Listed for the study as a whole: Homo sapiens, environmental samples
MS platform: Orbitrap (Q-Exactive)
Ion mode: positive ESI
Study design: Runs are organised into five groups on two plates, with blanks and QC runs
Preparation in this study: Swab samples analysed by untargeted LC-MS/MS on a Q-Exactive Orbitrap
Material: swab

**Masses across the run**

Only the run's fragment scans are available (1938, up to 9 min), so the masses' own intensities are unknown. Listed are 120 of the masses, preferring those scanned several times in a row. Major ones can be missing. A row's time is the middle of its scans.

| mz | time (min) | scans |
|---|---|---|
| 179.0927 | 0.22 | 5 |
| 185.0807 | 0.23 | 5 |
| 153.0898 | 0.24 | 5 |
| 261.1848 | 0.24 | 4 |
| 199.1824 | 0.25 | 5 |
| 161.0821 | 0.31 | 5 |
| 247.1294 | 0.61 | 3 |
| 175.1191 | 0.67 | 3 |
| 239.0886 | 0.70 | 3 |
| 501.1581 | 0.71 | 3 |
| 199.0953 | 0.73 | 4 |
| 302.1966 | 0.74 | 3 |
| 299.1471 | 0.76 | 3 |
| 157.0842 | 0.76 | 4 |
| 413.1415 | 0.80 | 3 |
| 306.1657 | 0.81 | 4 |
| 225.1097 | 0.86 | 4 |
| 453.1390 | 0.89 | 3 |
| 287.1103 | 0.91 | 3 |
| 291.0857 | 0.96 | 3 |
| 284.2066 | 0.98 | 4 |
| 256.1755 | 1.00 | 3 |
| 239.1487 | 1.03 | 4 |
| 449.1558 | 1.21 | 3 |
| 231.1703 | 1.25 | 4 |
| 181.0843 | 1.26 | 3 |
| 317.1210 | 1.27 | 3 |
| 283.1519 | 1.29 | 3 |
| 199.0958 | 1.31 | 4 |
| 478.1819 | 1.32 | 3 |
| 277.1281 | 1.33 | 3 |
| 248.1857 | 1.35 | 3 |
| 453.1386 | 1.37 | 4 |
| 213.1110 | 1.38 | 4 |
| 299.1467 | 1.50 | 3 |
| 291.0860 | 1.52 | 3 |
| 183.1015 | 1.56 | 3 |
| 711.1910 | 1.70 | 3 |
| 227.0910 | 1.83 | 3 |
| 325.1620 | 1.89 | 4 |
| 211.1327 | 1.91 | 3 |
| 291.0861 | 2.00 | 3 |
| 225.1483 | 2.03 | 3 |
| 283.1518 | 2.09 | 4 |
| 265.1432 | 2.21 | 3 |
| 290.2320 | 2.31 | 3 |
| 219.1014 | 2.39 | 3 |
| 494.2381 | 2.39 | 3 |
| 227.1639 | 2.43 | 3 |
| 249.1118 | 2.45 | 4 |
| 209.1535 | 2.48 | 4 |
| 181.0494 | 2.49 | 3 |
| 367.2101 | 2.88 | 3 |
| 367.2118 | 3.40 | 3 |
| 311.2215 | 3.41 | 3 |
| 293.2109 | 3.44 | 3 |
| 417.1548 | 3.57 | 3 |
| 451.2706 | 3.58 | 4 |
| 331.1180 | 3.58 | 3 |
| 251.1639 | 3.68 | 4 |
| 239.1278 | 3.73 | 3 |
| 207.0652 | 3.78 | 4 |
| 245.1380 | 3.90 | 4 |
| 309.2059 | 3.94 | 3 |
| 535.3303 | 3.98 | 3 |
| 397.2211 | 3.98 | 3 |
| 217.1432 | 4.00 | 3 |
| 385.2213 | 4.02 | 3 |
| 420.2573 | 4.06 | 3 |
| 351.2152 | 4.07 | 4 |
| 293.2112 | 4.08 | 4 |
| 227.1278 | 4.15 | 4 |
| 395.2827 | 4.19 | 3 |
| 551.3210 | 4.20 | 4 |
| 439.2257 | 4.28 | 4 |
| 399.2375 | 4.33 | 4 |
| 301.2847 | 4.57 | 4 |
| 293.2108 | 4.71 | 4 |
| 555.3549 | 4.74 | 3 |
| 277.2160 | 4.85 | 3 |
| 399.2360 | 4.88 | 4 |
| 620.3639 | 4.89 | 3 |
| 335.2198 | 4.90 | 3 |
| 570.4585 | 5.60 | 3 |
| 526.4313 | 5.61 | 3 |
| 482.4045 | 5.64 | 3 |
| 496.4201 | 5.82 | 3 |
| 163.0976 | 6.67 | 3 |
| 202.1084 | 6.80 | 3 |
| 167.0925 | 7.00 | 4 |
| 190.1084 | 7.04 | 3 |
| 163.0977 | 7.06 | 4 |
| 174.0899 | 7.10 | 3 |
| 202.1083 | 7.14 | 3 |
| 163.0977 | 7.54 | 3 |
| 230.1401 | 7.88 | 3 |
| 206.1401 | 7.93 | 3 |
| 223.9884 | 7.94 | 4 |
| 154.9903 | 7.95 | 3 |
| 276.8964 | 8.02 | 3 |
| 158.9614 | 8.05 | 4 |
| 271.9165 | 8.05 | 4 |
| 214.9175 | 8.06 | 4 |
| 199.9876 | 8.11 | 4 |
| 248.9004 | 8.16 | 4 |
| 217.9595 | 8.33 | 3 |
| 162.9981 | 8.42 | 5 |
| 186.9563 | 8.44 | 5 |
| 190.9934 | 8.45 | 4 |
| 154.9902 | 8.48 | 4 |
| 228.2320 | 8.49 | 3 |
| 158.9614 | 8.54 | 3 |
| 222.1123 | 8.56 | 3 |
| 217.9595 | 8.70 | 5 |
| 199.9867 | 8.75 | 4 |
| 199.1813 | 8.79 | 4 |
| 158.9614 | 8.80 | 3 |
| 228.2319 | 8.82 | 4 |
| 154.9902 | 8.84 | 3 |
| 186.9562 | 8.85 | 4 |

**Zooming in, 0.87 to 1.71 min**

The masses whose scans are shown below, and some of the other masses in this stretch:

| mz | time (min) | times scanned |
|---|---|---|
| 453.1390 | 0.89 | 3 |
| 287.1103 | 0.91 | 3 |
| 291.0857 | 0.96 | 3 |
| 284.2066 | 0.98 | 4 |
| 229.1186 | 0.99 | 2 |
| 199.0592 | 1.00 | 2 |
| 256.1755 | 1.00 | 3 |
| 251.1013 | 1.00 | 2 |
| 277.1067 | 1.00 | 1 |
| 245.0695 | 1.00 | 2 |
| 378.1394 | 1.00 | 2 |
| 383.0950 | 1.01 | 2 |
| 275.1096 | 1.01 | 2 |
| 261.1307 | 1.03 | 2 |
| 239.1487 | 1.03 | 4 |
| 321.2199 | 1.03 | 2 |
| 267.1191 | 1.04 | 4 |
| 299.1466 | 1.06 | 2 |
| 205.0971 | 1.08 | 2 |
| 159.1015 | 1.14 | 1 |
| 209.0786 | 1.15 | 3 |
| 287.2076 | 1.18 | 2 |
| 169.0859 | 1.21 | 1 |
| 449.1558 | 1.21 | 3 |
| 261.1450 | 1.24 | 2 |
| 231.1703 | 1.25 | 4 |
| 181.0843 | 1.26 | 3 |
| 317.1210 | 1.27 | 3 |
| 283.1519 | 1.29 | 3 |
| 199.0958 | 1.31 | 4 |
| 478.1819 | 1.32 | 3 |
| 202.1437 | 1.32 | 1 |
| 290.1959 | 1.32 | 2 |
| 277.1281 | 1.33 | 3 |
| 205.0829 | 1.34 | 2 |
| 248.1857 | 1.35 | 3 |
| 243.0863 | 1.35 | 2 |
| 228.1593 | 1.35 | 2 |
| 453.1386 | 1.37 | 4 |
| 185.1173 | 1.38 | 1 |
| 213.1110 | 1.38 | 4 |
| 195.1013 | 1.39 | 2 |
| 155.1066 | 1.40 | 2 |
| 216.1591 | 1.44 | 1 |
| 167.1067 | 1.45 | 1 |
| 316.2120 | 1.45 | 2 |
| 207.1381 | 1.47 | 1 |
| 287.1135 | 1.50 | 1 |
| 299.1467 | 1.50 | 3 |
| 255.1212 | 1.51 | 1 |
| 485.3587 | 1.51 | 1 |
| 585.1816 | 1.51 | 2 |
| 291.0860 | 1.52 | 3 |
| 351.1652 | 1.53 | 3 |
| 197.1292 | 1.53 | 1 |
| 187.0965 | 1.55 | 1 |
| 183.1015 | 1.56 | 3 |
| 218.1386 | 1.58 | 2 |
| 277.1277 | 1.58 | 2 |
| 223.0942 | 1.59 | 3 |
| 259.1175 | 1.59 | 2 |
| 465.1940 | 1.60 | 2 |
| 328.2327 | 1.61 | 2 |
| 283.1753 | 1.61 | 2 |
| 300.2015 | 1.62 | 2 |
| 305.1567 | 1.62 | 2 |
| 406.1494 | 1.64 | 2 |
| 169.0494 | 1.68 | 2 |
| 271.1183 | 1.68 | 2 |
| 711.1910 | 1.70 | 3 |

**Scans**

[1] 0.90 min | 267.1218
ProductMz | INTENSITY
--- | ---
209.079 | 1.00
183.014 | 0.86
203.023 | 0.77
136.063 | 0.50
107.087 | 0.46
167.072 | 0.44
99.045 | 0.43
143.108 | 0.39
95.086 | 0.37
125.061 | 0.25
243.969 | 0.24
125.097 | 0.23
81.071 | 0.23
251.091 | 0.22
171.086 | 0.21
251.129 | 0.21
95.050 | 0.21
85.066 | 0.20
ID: No formula scored well. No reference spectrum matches.

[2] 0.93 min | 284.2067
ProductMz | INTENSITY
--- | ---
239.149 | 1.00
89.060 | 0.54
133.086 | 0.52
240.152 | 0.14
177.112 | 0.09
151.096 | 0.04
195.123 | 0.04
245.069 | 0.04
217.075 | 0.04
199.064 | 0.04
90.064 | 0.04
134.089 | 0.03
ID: [M+NH4]+ of C12H26O6; best candidate, uncertain: 3,6,9,12,15-Pentaoxaheptadecan-1-ol, CCOCCOCCOCCOCCOCCO. (p = 0.54). Class: Organooxygen compounds.
Fragment ions: 239.149 C10H23O6+ (loss of C2H7N) | 195.123 C8H19O5+ (loss of C4H11NO) | 151.096 C6H15O4+ | 133.086 C6H13O3+ | 89.060 C4H9O2+
Structure candidates for C12H26O6 [M+NH4]+, most likely first: 3,6,9,12,15-Pentaoxaheptadecan-1-ol, CCOCCOCCOCCOCCOCCO (0.54) | not listed (0.46)

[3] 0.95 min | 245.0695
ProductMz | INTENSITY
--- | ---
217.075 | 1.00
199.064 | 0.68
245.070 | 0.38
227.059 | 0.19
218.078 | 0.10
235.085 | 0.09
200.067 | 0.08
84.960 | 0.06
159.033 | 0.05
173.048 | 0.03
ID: Reads as metal adduct ion. (p = 0.85)

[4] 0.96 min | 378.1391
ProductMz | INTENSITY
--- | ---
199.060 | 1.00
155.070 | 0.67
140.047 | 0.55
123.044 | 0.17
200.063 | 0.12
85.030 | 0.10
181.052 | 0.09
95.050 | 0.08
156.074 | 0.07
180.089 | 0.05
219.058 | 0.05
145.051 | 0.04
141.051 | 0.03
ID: Glucosyringic acid, COc1cc(C(=O)O)cc(OC)c1OC1OC(CO)C(O)C(O)C1O or a close isomer (C15H20O10, [M+NH4]+). (p = 0.94). Class: Tannins.
Fragment ions: 199.060 C9H11O5+ | 155.070 C8H11O3+ | 140.047 C7H8O3+• | 123.044 C7H7O2+ | 95.050 C6H7O+
Structure candidates for C15H20O10 [M+NH4]+, most likely first: Glucosyringic acid, COc1cc(C(=O)O)cc(OC)c1OC1OC(CO)C(O)C(O)C1O (0.40) | Benzoic acid + 1O, 2MeO, O-Hex, COc1cc(C(=O)OC2OC(CO)C(O)C(O)C2O)cc(OC)c1O (0.12) | not listed (0.48)

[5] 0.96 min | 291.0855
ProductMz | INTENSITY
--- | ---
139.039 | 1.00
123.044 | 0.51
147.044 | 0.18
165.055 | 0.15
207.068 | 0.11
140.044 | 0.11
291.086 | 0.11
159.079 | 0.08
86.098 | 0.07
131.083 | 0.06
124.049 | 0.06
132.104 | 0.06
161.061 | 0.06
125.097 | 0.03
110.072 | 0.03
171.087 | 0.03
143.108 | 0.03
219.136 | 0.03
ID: [M+H]+ of C15H14O6; best candidate, uncertain: epicatechin, Oc1cc(O)c2c(c1)OC(c1ccc(O)c(O)c1)C(O)C2. A better scan would help confirm this. (p = 0.56).
Fragment ions: 291.086 C15H15O6+ (precursor) | 165.055 C9H9O3+ | 147.044 C9H7O2+ | 139.039 C7H7O3+ | 123.044 C7H7O2+
Structure candidates for C15H14O6 [M+H]+, most likely first: epicatechin, Oc1cc(O)c2c(c1)OC(c1ccc(O)c(O)c1)C(O)C2 (0.56) | Oc1cc(O)c(CC2OC2c2ccc(O)c(O)c2)c(O)c1 (0.03) | 2-(2,3-dihydroxyphenyl)-3,4-dihydro-2H-chromene-3,5,7-triol, Oc1cc(O)c2c(c1)OC(c1cccc(O)c1O)C(O)C2 (0.03) | not listed (0.38)

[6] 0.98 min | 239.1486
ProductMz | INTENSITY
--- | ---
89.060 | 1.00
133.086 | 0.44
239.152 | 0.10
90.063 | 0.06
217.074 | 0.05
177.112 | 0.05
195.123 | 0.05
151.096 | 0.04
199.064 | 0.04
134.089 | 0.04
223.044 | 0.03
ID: Ion formula C10H23O6+; adduct and structure open. (p = 1.00). Class: Organooxygen compounds. May be an in-source fragment.
Fragment ions: 195.123 C8H19O5+ (loss of C2H4O) | 177.112 C8H17O4+ (loss of C2H6O2) | 151.096 C6H15O4+ (loss of C4H8O2) | 133.086 C6H13O3+ | 89.060 C4H9O2+

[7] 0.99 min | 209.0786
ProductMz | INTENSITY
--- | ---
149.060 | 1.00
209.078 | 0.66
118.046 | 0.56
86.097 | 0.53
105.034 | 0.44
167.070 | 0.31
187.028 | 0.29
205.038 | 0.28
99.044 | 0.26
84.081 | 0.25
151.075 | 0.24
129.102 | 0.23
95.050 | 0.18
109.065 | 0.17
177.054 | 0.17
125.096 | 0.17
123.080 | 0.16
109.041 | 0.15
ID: By mass alone: 129.102 C6H13N2O+, 109.065 C7H9O+, 99.044 C5H7O2+, 95.050 C6H7O+. No formula scored well. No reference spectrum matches.

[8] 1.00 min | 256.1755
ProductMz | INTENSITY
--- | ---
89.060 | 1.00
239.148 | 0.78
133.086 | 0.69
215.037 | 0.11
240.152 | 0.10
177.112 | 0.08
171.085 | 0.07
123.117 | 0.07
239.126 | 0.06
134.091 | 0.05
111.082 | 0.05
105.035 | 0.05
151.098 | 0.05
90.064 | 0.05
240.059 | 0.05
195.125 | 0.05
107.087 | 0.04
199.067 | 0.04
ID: [M+NH4]+ of C10H22O6; best candidate, uncertain: pentaethylene glycol, OCCOCCOCCOCCOCCO. (p = 0.53).
Fragment ions: 239.148 C10H23O6+ (loss of NH3) | 177.112 C8H17O4+ | 133.086 C6H13O3+ | 123.117 C9H15+ | 89.060 C4H9O2+
Structure candidates for C10H22O6 [M+NH4]+, most likely first: pentaethylene glycol, OCCOCCOCCOCCOCCO (0.53) | not listed (0.47)

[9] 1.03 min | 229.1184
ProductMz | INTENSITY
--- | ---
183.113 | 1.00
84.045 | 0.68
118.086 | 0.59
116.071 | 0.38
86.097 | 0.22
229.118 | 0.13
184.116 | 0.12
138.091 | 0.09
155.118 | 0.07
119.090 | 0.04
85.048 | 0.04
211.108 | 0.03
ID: Pyroglutamylvaline, C10H16N2O4, [M+H]+, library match (level 2). SMILES CC(C)C(NC(=O)C1CCC(=O)N1)C(=O)O A positional isomer or stereoisomer could give the same spectrum. Belongs to Organic acids and derivatives > Carboxylic acids and derivatives.
Fragment ions: 229.118 C10H17N2O4+ (precursor) | 211.108 C10H15N2O3+ (loss of H2O) | 183.113 C9H15N2O2+ (loss of CH2O2) | 155.118 C8H15N2O+ (loss of C2H2O3) | 138.091 C8H12NO+ (loss of C2H5NO3) | 118.086 C5H12NO2+ | 116.071 C5H10NO2+ | 86.097 C5H12N+ | 84.045 C4H6NO+

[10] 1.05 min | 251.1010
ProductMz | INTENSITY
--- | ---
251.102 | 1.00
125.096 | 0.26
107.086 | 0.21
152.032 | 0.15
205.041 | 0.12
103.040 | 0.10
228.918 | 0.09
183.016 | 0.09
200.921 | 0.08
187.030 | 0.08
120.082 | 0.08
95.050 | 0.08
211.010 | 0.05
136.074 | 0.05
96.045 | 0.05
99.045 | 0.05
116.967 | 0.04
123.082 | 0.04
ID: Appears at about the same time as scan 9, and together they fit one molecule, C10H16N2O4, as [M+H]+ there and [M+Na]+ here. Without that clue: By mass alone: 107.086 C8H11+. No formula scored well. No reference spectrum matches.

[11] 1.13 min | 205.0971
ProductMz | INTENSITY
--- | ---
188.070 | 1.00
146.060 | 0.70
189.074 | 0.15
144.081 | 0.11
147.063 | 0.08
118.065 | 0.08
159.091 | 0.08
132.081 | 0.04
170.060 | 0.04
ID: Level 2: Tryptophan | C11H12N2O2 | [M+H]+ | C(N)(Cc1c[nH]c2ccccc12)C(=O)O Ambiguous: O=C(O)CNCc1c[nH]c2ccccc12 fits too. Compound class: Organoheterocyclic compounds / Indoles and derivatives.
Fragment ions: 188.070 C11H10NO2+ (loss of NH3) | 170.060 C11H8NO+ (loss of H2O + NH3) | 159.091 C10H11N2+ (loss of CH2O2) | 146.060 C9H8NO+ (loss of C2H5NO) | 144.081 C10H10N+ (loss of CH3NO2) | 132.081 C9H10N+ (loss of C2H3NO2) | 118.065 C8H8N+ (loss of C3H5NO2)

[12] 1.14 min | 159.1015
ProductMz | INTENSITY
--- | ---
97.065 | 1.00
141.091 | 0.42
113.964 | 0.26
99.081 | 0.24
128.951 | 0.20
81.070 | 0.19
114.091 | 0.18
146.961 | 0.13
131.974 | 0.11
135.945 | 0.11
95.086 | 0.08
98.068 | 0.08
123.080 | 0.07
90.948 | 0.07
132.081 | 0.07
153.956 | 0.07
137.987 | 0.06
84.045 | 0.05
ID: Likely formula C8H14O3 ([M+H]+, ion C8H15O3+). (p = 0.98).
Fragment ions: 141.091 C8H13O2+ (loss of H2O) | 99.081 C6H11O+ (loss of C2H4O2) | 97.065 C6H9O+ (loss of C2H6O2) | 95.086 C7H11+ (loss of CH2O2 + H2O) | 81.070 C6H9+ (loss of C2H6O3)

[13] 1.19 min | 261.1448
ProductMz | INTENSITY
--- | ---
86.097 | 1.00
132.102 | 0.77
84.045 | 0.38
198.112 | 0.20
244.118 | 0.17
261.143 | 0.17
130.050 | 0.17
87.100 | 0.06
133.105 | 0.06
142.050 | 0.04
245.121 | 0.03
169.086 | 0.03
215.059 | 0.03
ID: [M+H]+, C11H20N2O5, CC(C)CC(NC(=O)CCC(N)C(=O)O)C(=O)O, gamma-Glutamylleucine [level 2] Regioisomers cannot be ruled out by MS2. Compound class: Carboxylic acids and derivatives.
Fragment ions: 261.143 C11H21N2O5+ (precursor) | 244.118 C11H18NO5+ (loss of NH3) | 198.112 C10H16NO3+ (loss of CH5NO2) | 169.086 C9H13O3+ (loss of C2H8N2O2) | 142.050 C6H8NO3+ | 132.102 C6H14NO2+ | 130.050 C5H8NO3+ | 86.097 C5H12N+ | 84.045 C4H6NO+

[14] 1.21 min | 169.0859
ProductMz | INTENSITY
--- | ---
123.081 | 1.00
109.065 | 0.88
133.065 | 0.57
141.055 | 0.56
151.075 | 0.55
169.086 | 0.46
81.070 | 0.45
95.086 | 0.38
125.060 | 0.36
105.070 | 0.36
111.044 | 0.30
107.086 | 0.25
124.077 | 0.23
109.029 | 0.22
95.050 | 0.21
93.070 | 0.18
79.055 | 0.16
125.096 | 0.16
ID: Ion formula C9H13O3+; adduct and structure open. (p = 1.00).
Fragment ions: 169.086 C9H13O3+ (precursor) | 151.075 C9H11O2+ (loss of H2O) | 141.055 C7H9O3+ (loss of C2H4) | 133.065 C9H9O+ (loss of 2 H2O) | 125.060 C7H9O2+ (loss of C2H4O) | 111.044 C6H7O2+ (loss of C3H6O) | 109.065 C7H9O+ (loss of C2H4O2) | 109.029 C6H5O2+ (loss of C3H8O) | 107.086 C8H11+ (loss of CH2O3) | 105.070 C8H9+ (loss of CH2O2 + H2O) | 95.086 C7H11+ (loss of C2H2O3) | 95.050 C6H7O+ (loss of C3H6O2) | 93.070 C7H9+ (loss of C2H4O3) | 81.070 C6H9+ (loss of C3H4O3) | 79.055 C6H7+ (loss of C3H6O3)

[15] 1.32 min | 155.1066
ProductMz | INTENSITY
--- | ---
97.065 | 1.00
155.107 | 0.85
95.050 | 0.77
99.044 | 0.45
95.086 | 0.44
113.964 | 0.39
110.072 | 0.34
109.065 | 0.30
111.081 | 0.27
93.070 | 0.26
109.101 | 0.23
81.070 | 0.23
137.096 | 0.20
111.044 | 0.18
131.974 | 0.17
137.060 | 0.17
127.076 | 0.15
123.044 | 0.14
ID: Ion formula C9H15O2+; adduct and structure open. (p = 1.00).
Fragment ions: 155.107 C9H15O2+ (precursor) | 137.096 C9H13O+ (loss of H2O) | 127.076 C7H11O2+ (loss of C2H4) | 111.081 C7H11O+ (loss of C2H4O) | 111.044 C6H7O2+ (loss of C3H8) | 109.101 C8H13+ (loss of CH2O2) | 109.065 C7H9O+ (loss of C2H6O) | 99.044 C5H7O2+ (loss of C4H8) | 97.065 C6H9O+ (loss of C3H6O) | 95.086 C7H11+ (loss of C2H4O2) | 95.050 C6H7O+ (loss of C3H8O) | 93.070 C7H9+ (loss of C2H6O2) | 81.070 C6H9+ (loss of C3H6O2)

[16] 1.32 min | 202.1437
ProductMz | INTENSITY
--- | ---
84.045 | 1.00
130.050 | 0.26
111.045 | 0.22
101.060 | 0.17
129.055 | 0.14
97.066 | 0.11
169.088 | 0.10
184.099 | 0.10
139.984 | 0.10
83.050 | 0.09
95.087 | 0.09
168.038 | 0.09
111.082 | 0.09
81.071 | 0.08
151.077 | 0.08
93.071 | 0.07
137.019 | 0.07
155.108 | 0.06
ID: Ion formula C10H20NO3+; adduct and structure open. (p = 0.99).
Fragment ions: 130.050 C5H8NO3+ (loss of C5H12) | 129.055 C6H9O3+ (loss of C4H11N) | 111.045 C6H7O2+ | 101.060 C5H9O2+ | 84.045 C4H6NO+

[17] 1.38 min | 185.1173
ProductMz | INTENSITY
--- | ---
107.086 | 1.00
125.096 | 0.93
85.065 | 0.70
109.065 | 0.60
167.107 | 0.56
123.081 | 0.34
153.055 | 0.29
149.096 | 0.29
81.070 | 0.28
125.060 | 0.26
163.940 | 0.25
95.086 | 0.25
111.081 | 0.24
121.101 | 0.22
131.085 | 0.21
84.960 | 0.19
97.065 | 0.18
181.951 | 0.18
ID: Ion formula C10H17O3+; adduct and structure open. (p = 0.99).
Fragment ions: 167.107 C10H15O2+ (loss of H2O) | 149.096 C10H13O+ (loss of 2 H2O) | 131.085 C10H11+ (loss of 3 H2O) | 125.060 C7H9O2+ (loss of C3H8O) | 121.101 C9H13+ (loss of CH2O2 + H2O) | 111.081 C7H11O+ (loss of C3H6O2) | 109.065 C7H9O+ (loss of C3H8O2) | 107.086 C8H11+ (loss of C2H6O3) | 97.065 C6H9O+ (loss of C4H8O2) | 95.086 C7H11+ (loss of C3H6O3) | 85.065 C5H9O+ | 81.070 C6H9+

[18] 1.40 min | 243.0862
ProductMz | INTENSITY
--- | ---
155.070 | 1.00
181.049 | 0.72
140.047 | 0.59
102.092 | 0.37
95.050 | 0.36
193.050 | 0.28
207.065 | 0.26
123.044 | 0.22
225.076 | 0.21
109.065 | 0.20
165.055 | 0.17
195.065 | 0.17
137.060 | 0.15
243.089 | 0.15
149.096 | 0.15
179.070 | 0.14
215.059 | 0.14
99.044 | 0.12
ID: Likely formula C11H14O6 ([M+H]+, ion C11H15O6+). (p = 0.95). Class: Organooxygen compounds.
Fragment ions: 243.089 C11H15O6+ (precursor) | 225.076 C11H13O5+ (loss of H2O) | 207.065 C11H11O4+ (loss of 2 H2O) | 195.065 C10H11O4+ (loss of CH4O2) | 193.050 C10H9O4+ | 181.049 C9H9O4+ (loss of C2H6O2) | 179.070 C10H11O3+ (loss of CH2O2 + H2O) | 165.055 C9H9O3+ (loss of C2H6O3) | 155.070 C8H11O3+ (loss of C3H4O3) | 140.047 C7H8O3+• | 137.060 C8H9O2+ | 123.044 C7H7O2+ | 109.065 C7H9O+ | 99.044 C5H7O2+ | 95.050 C6H7O+
Structure candidates for C11H14O6 [M+H]+, most likely first: 2,3-dihydroxy-1-(4-hydroxy-3,5-dimethoxyphenyl)propan-1-one, COc1cc(C(=O)C(O)CO)cc(OC)c1O (0.48) | methyl 2-hydroxy-2-(4-hydroxy-3,5-dimethoxyphenyl)acetate, COC(=O)C(O)c1cc(OC)c(O)c(OC)c1 (0.04) | not listed (0.48)

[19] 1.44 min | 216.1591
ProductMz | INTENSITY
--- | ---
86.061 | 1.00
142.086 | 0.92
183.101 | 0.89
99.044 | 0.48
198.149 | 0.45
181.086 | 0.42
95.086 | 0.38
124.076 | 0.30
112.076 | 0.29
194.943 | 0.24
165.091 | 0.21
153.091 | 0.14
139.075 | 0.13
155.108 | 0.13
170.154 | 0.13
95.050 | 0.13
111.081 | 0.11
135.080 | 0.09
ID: Likely formula C11H21NO3 ([M+H]+, ion C11H22NO3+). (p = 0.81).
Fragment ions: 198.149 C11H20NO2+ (loss of H2O) | 170.154 C10H20NO+ (loss of CH2O2) | 153.091 C9H13O2+ | 142.086 C7H12NO2+ (loss of C4H10O) | 139.075 C8H11O2+ | 135.080 C9H11O+ | 112.076 C6H10NO+ | 111.081 C7H11O+ | 99.044 C5H7O2+ | 95.086 C7H11+ | 95.050 C6H7O+ | 86.061 C4H8NO+

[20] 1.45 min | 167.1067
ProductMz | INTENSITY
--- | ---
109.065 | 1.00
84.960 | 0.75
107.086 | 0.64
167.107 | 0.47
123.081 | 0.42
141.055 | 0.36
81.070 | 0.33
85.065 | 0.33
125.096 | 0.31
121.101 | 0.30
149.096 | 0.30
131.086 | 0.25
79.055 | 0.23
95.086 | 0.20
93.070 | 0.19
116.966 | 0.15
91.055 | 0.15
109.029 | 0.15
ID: Likely formula C10H14O2 ([M+H]+, ion C10H15O2+). (p = 0.90).
Fragment ions: 167.107 C10H15O2+ (precursor) | 149.096 C10H13O+ (loss of H2O) | 131.086 C10H11+ (loss of 2 H2O) | 121.101 C9H13+ (loss of CH2O2) | 109.065 C7H9O+ (loss of C3H6O) | 109.029 C6H5O2+ (loss of C4H10) | 107.086 C8H11+ (loss of C2H4O2) | 95.086 C7H11+ (loss of C3H4O2) | 93.070 C7H9+ (loss of C3H6O2) | 91.055 C7H7+ (loss of C3H8O2) | 85.065 C5H9O+ (loss of C5H6O) | 81.070 C6H9+ (loss of C4H6O2) | 79.055 C6H7+ (loss of C4H8O2)

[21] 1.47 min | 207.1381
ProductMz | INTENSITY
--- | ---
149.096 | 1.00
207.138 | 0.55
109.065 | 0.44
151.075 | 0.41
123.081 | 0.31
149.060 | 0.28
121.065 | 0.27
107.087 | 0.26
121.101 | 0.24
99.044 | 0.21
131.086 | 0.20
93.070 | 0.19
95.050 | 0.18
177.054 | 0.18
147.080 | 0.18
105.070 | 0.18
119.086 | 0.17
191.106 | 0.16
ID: Likely formula C13H18O2 ([M+H]+, ion C13H19O2+). (p = 0.96).
Fragment ions: 207.138 C13H19O2+ (precursor) | 191.106 C12H15O2+ (loss of CH4) | 151.075 C9H11O2+ (loss of C4H8) | 149.096 C10H13O+ (loss of C3H6O) | 149.060 C9H9O2+ (loss of C4H10) | 147.080 C10H11O+ (loss of C3H8O) | 131.086 C10H11+ (loss of C3H8O2) | 121.101 C9H13+ (loss of C4H6O2) | 121.065 C8H9O+ (loss of C5H10O) | 119.086 C9H11+ (loss of C4H8O2) | 109.065 C7H9O+ (loss of C6H10O) | 105.070 C8H9+ | 99.044 C5H7O2+ | 95.050 C6H7O+ | 93.070 C7H9+

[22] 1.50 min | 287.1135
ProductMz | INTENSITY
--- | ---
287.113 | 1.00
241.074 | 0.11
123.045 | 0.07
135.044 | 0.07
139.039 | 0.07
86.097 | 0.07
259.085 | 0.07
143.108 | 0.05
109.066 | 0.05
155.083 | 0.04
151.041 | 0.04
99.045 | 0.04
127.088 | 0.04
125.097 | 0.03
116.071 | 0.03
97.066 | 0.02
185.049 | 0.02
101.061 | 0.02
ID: By mass alone: 139.039 C7H7O3+, 123.045 C7H7O2+, 86.097 C5H12N+. Candidate ion formulas, none certain: C14H15N4O3+ 0.19. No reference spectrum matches.

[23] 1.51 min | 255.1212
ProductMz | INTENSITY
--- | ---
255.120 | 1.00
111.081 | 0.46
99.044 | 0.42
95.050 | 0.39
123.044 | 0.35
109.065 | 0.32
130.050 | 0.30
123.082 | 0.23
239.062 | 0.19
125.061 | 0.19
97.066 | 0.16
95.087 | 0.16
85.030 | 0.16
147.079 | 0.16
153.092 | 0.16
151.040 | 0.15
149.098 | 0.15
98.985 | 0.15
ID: By mass alone: 123.044 C7H7O2+, 111.081 C7H11O+, 109.065 C7H9O+, 99.044 C5H7O2+, 95.050 C6H7O+. No formula scored well. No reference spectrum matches.

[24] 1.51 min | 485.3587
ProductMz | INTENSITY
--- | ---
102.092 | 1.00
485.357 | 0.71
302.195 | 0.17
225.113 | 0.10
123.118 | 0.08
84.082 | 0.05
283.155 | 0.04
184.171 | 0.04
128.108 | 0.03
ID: Likely CC1(C)CC(OC(=O)CCC(=O)OC2CC(C)(C)N(CCO)C(C)(C)C2)CC(C)(C)N1CCO (C26H48N2O6, [M+H]+). (p = 0.72). Class: Piperidines.
Fragment ions: 485.357 C26H49N2O6+ (precursor) | 302.195 C15H28NO5+ | 225.113 C12H17O4+ | 102.092 C5H12NO+ | 84.082 C5H10N+ tetrahydropyridinium (piperidine type)
Structure candidates for C26H48N2O6 [M+H]+, most likely first: CC1(C)CC(OC(=O)CCC(=O)OC2CC(C)(C)N(CCO)C(C)(C)C2)CC(C)(C)N1CCO (0.72) | CCON1C(C)(C)CC(OC(=O)CCC(=O)OC2CC(C)(C)N(OCC)C(C)(C)C2)CC1(C)C (0.04) | not listed (0.24)

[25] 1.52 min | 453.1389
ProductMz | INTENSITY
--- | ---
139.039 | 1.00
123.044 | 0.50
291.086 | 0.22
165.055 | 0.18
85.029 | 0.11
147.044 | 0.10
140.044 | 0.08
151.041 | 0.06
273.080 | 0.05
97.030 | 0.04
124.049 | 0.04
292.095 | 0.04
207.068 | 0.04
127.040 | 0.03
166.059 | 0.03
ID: [M+H]+ of C21H24O11; a weak lead is Catechin 7-O-glucopyranoside, OCC1OC(Oc2cc(O)c3c(c2)OC(c2ccc(O)c(O)c2)C(O)C3)C(O)C(O)C1O or something close to it. (p = 0.50). Class: Flavonoids.
Fragment ions: 291.086 C15H15O6+ | 165.055 C9H9O3+ | 147.044 C9H7O2+ | 139.039 C7H7O3+ | 123.044 C7H7O2+ | 85.029 C4H5O2+

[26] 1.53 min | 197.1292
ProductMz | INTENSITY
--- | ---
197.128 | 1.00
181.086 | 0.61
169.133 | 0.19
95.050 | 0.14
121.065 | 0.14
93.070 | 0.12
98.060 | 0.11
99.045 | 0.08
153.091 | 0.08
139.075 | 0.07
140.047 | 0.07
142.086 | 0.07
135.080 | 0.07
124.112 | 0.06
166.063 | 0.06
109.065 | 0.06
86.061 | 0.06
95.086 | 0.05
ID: Best ion formula, uncertain: C10H17N2O2+. (p = 0.83).
Fragment ions: 197.128 C10H17N2O2+ (precursor) | 169.133 C9H17N2O+ (loss of CO) | 153.091 C9H13O2+ (loss of CH4N2) | 142.086 C7H12NO2+ (loss of C3H5N) | 139.075 C8H11O2+ (loss of C2H6N2) | 135.080 C9H11O+ (loss of CH6N2O) | 124.112 C8H14N+ (loss of C2H3NO2) | 121.065 C8H9O+ (loss of C2H8N2O) | 109.065 C7H9O+ (loss of C3H8N2O) | 99.045 C5H7O2+ (loss of C5H10N2) | 98.060 C5H8NO+ (loss of C5H9NO) | 95.086 C7H11+ | 95.050 C6H7O+ | 93.070 C7H9+ | 86.061 C4H8NO+

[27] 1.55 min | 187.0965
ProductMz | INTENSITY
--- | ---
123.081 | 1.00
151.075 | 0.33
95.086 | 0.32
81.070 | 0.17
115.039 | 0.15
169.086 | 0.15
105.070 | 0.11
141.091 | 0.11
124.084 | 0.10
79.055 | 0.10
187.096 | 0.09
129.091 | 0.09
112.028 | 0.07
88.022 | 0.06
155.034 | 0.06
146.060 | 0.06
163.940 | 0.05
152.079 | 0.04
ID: Likely formula C9H14O4 ([M+H]+, ion C9H15O4+). (p = 0.81).
Fragment ions: 187.096 C9H15O4+ (precursor) | 169.086 C9H13O3+ (loss of H2O) | 151.075 C9H11O2+ (loss of 2 H2O) | 141.091 C8H13O2+ (loss of CH2O2) | 129.091 C7H13O2+ (loss of C2H2O2) | 115.039 C5H7O3+ (loss of C4H8O) | 105.070 C8H9+ | 95.086 C7H11+ (loss of C2H4O4) | 81.070 C6H9+ | 79.055 C6H7+

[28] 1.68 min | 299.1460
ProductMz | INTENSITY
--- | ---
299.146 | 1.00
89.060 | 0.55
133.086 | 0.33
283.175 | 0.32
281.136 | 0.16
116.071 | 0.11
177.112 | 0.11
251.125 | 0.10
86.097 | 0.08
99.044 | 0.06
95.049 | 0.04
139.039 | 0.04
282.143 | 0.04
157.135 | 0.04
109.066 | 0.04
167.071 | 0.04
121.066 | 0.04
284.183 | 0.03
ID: Mass differences fit H2O to 281.136. By mass alone: 133.086 C6H13O3+, 116.071 C5H10NO2+, 99.044 C5H7O2+, 95.049 C6H7O+, 89.060 C4H9O2+, 86.097 C5H12N+. No formula scored well. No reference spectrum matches.

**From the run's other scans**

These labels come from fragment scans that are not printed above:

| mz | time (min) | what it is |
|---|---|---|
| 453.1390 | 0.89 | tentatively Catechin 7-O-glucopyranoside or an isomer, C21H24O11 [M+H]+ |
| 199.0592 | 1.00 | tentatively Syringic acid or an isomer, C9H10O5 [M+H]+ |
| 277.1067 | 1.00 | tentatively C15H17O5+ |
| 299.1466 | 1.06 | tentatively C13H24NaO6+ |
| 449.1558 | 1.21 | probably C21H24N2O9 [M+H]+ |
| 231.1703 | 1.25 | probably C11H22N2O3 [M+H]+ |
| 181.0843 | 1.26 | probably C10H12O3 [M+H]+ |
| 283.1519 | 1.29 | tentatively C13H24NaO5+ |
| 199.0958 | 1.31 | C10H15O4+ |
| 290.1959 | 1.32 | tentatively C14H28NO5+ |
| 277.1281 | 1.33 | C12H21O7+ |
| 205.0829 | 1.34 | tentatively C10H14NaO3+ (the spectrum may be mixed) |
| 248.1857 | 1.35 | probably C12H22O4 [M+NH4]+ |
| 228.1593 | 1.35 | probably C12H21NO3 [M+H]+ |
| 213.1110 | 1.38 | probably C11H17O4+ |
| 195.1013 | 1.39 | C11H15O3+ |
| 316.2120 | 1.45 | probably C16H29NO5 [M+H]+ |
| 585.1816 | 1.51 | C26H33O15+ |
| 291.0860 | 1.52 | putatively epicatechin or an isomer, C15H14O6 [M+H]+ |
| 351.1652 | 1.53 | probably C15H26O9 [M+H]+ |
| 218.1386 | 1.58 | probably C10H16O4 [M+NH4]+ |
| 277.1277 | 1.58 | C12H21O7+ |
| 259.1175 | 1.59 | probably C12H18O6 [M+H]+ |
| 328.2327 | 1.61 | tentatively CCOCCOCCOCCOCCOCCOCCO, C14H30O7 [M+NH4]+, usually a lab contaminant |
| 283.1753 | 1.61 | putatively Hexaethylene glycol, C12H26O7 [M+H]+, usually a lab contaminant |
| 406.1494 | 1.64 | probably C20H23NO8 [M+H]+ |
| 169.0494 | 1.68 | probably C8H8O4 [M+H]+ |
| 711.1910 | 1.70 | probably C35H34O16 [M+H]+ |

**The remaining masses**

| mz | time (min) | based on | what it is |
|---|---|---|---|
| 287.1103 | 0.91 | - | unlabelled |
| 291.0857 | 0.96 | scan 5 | tentatively epicatechin, C15H14O6 [M+H]+ |
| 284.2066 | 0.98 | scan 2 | tentatively 3,6,9,12,15-Pentaoxaheptadecan-1-ol, C12H26O6 [M+NH4]+, usually a lab contaminant |
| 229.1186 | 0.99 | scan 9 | putatively Pyroglutamylvaline, C10H16N2O4 [M+H]+ |
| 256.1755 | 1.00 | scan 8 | tentatively pentaethylene glycol, C10H22O6 [M+NH4]+, usually a lab contaminant |
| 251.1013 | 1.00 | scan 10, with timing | probably [M+Na]+ of the molecule that gives 229.1186 (putatively Pyroglutamylvaline) |
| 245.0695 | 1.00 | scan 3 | probably a metal adduct ion |
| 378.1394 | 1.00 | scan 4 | Glucosyringic acid or an isomer, C15H20O10 [M+NH4]+ |
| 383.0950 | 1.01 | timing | probably [M+Na]+ of the molecule that gives 378.1394 (Glucosyringic acid or an isomer) |
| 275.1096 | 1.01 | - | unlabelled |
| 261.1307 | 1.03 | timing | probably [M+Na]+ of the molecule that gives 256.1755 (tentatively pentaethylene glycol), usually a lab contaminant |
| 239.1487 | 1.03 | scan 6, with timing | probably [M+H]+ of the molecule that gives 256.1755 (tentatively pentaethylene glycol), usually a lab contaminant |
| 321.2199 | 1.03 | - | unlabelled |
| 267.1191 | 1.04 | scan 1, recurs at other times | unlabelled (perhaps background, or a peak's tail) |
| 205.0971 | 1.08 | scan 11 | putatively Tryptophan or an isomer, C11H12N2O2 [M+H]+ |
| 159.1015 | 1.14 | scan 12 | probably C8H14O3 [M+H]+ |
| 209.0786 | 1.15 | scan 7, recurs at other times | unlabelled (perhaps background, or a peak's tail) |
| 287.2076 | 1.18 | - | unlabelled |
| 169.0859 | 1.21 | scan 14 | C9H13O3+ |
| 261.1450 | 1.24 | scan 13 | putatively gamma-Glutamylleucine or an isomer, C11H20N2O5 [M+H]+ |
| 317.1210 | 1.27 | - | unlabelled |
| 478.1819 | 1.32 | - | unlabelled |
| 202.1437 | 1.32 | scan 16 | C10H20NO3+ |
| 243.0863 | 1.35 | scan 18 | probably C11H14O6 [M+H]+ |
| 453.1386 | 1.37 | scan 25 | tentatively Catechin 7-O-glucopyranoside or an isomer, C21H24O11 [M+H]+ |
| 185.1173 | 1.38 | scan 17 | C10H17O3+ |
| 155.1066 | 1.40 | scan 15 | C9H15O2+ |
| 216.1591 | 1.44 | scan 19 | probably C11H21NO3 [M+H]+ |
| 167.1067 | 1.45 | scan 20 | probably C10H14O2 [M+H]+ |
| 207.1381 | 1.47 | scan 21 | probably C13H18O2 [M+H]+ |
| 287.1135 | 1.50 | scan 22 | unlabelled |
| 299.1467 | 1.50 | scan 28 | unlabelled |
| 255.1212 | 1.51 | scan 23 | unlabelled |
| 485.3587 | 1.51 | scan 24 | likely CC1(C)CC(OC(=O)CCC(=O)OC2CC(C)(C)N(CCO)C(C)(C)C2)CC(C)(C)N1CCO, C26H48N2O6 [M+H]+, usually a lab contaminant |
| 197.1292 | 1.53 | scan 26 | tentatively C10H17N2O2+ |
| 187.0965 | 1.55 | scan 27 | probably C9H14O4 [M+H]+ |
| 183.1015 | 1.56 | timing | probably [M+H-H2O]+ of the molecule that gives 218.1386 (C10H16O4) |
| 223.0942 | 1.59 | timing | probably [M+Na]+ of the molecule that gives 218.1386 (C10H16O4) |
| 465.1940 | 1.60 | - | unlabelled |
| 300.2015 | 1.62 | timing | probably [M+NH4]+ of the molecule that gives 283.1753 (putatively Hexaethylene glycol), usually a lab contaminant |
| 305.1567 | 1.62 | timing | probably [M+Na]+ of the molecule that gives 283.1753 (putatively Hexaethylene glycol), usually a lab contaminant |
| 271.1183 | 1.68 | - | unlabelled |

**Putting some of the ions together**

- At 0.99 min, 2 masses probably come from one molecule, putatively Pyroglutamylvaline (C10H16N2O4): 229.1186 [M+H]+ and 251.1013 [M+Na]+.
- At 1.00 min, 3 masses probably come from one molecule, tentatively pentaethylene glycol (C10H22O6), usually a lab contaminant: 256.1755 [M+NH4]+, 239.1487 [M+H]+ and 261.1307 [M+Na]+.
- At 1.00 min, 2 masses probably come from one molecule, Glucosyringic acid or an isomer (C15H20O10): 378.1394 [M+NH4]+ and 383.0950 [M+Na]+.
- At 1.58 min, 3 masses probably come from one molecule, C10H16O4: 218.1386 [M+NH4]+, 223.0942 [M+Na]+ and 183.1015 [M+H-H2O]+.
- At 1.61 min, 3 masses probably come from one molecule, putatively Hexaethylene glycol (C12H26O7), usually a lab contaminant: 283.1753 [M+H]+, 305.1567 [M+Na]+ and 300.2015 [M+NH4]+.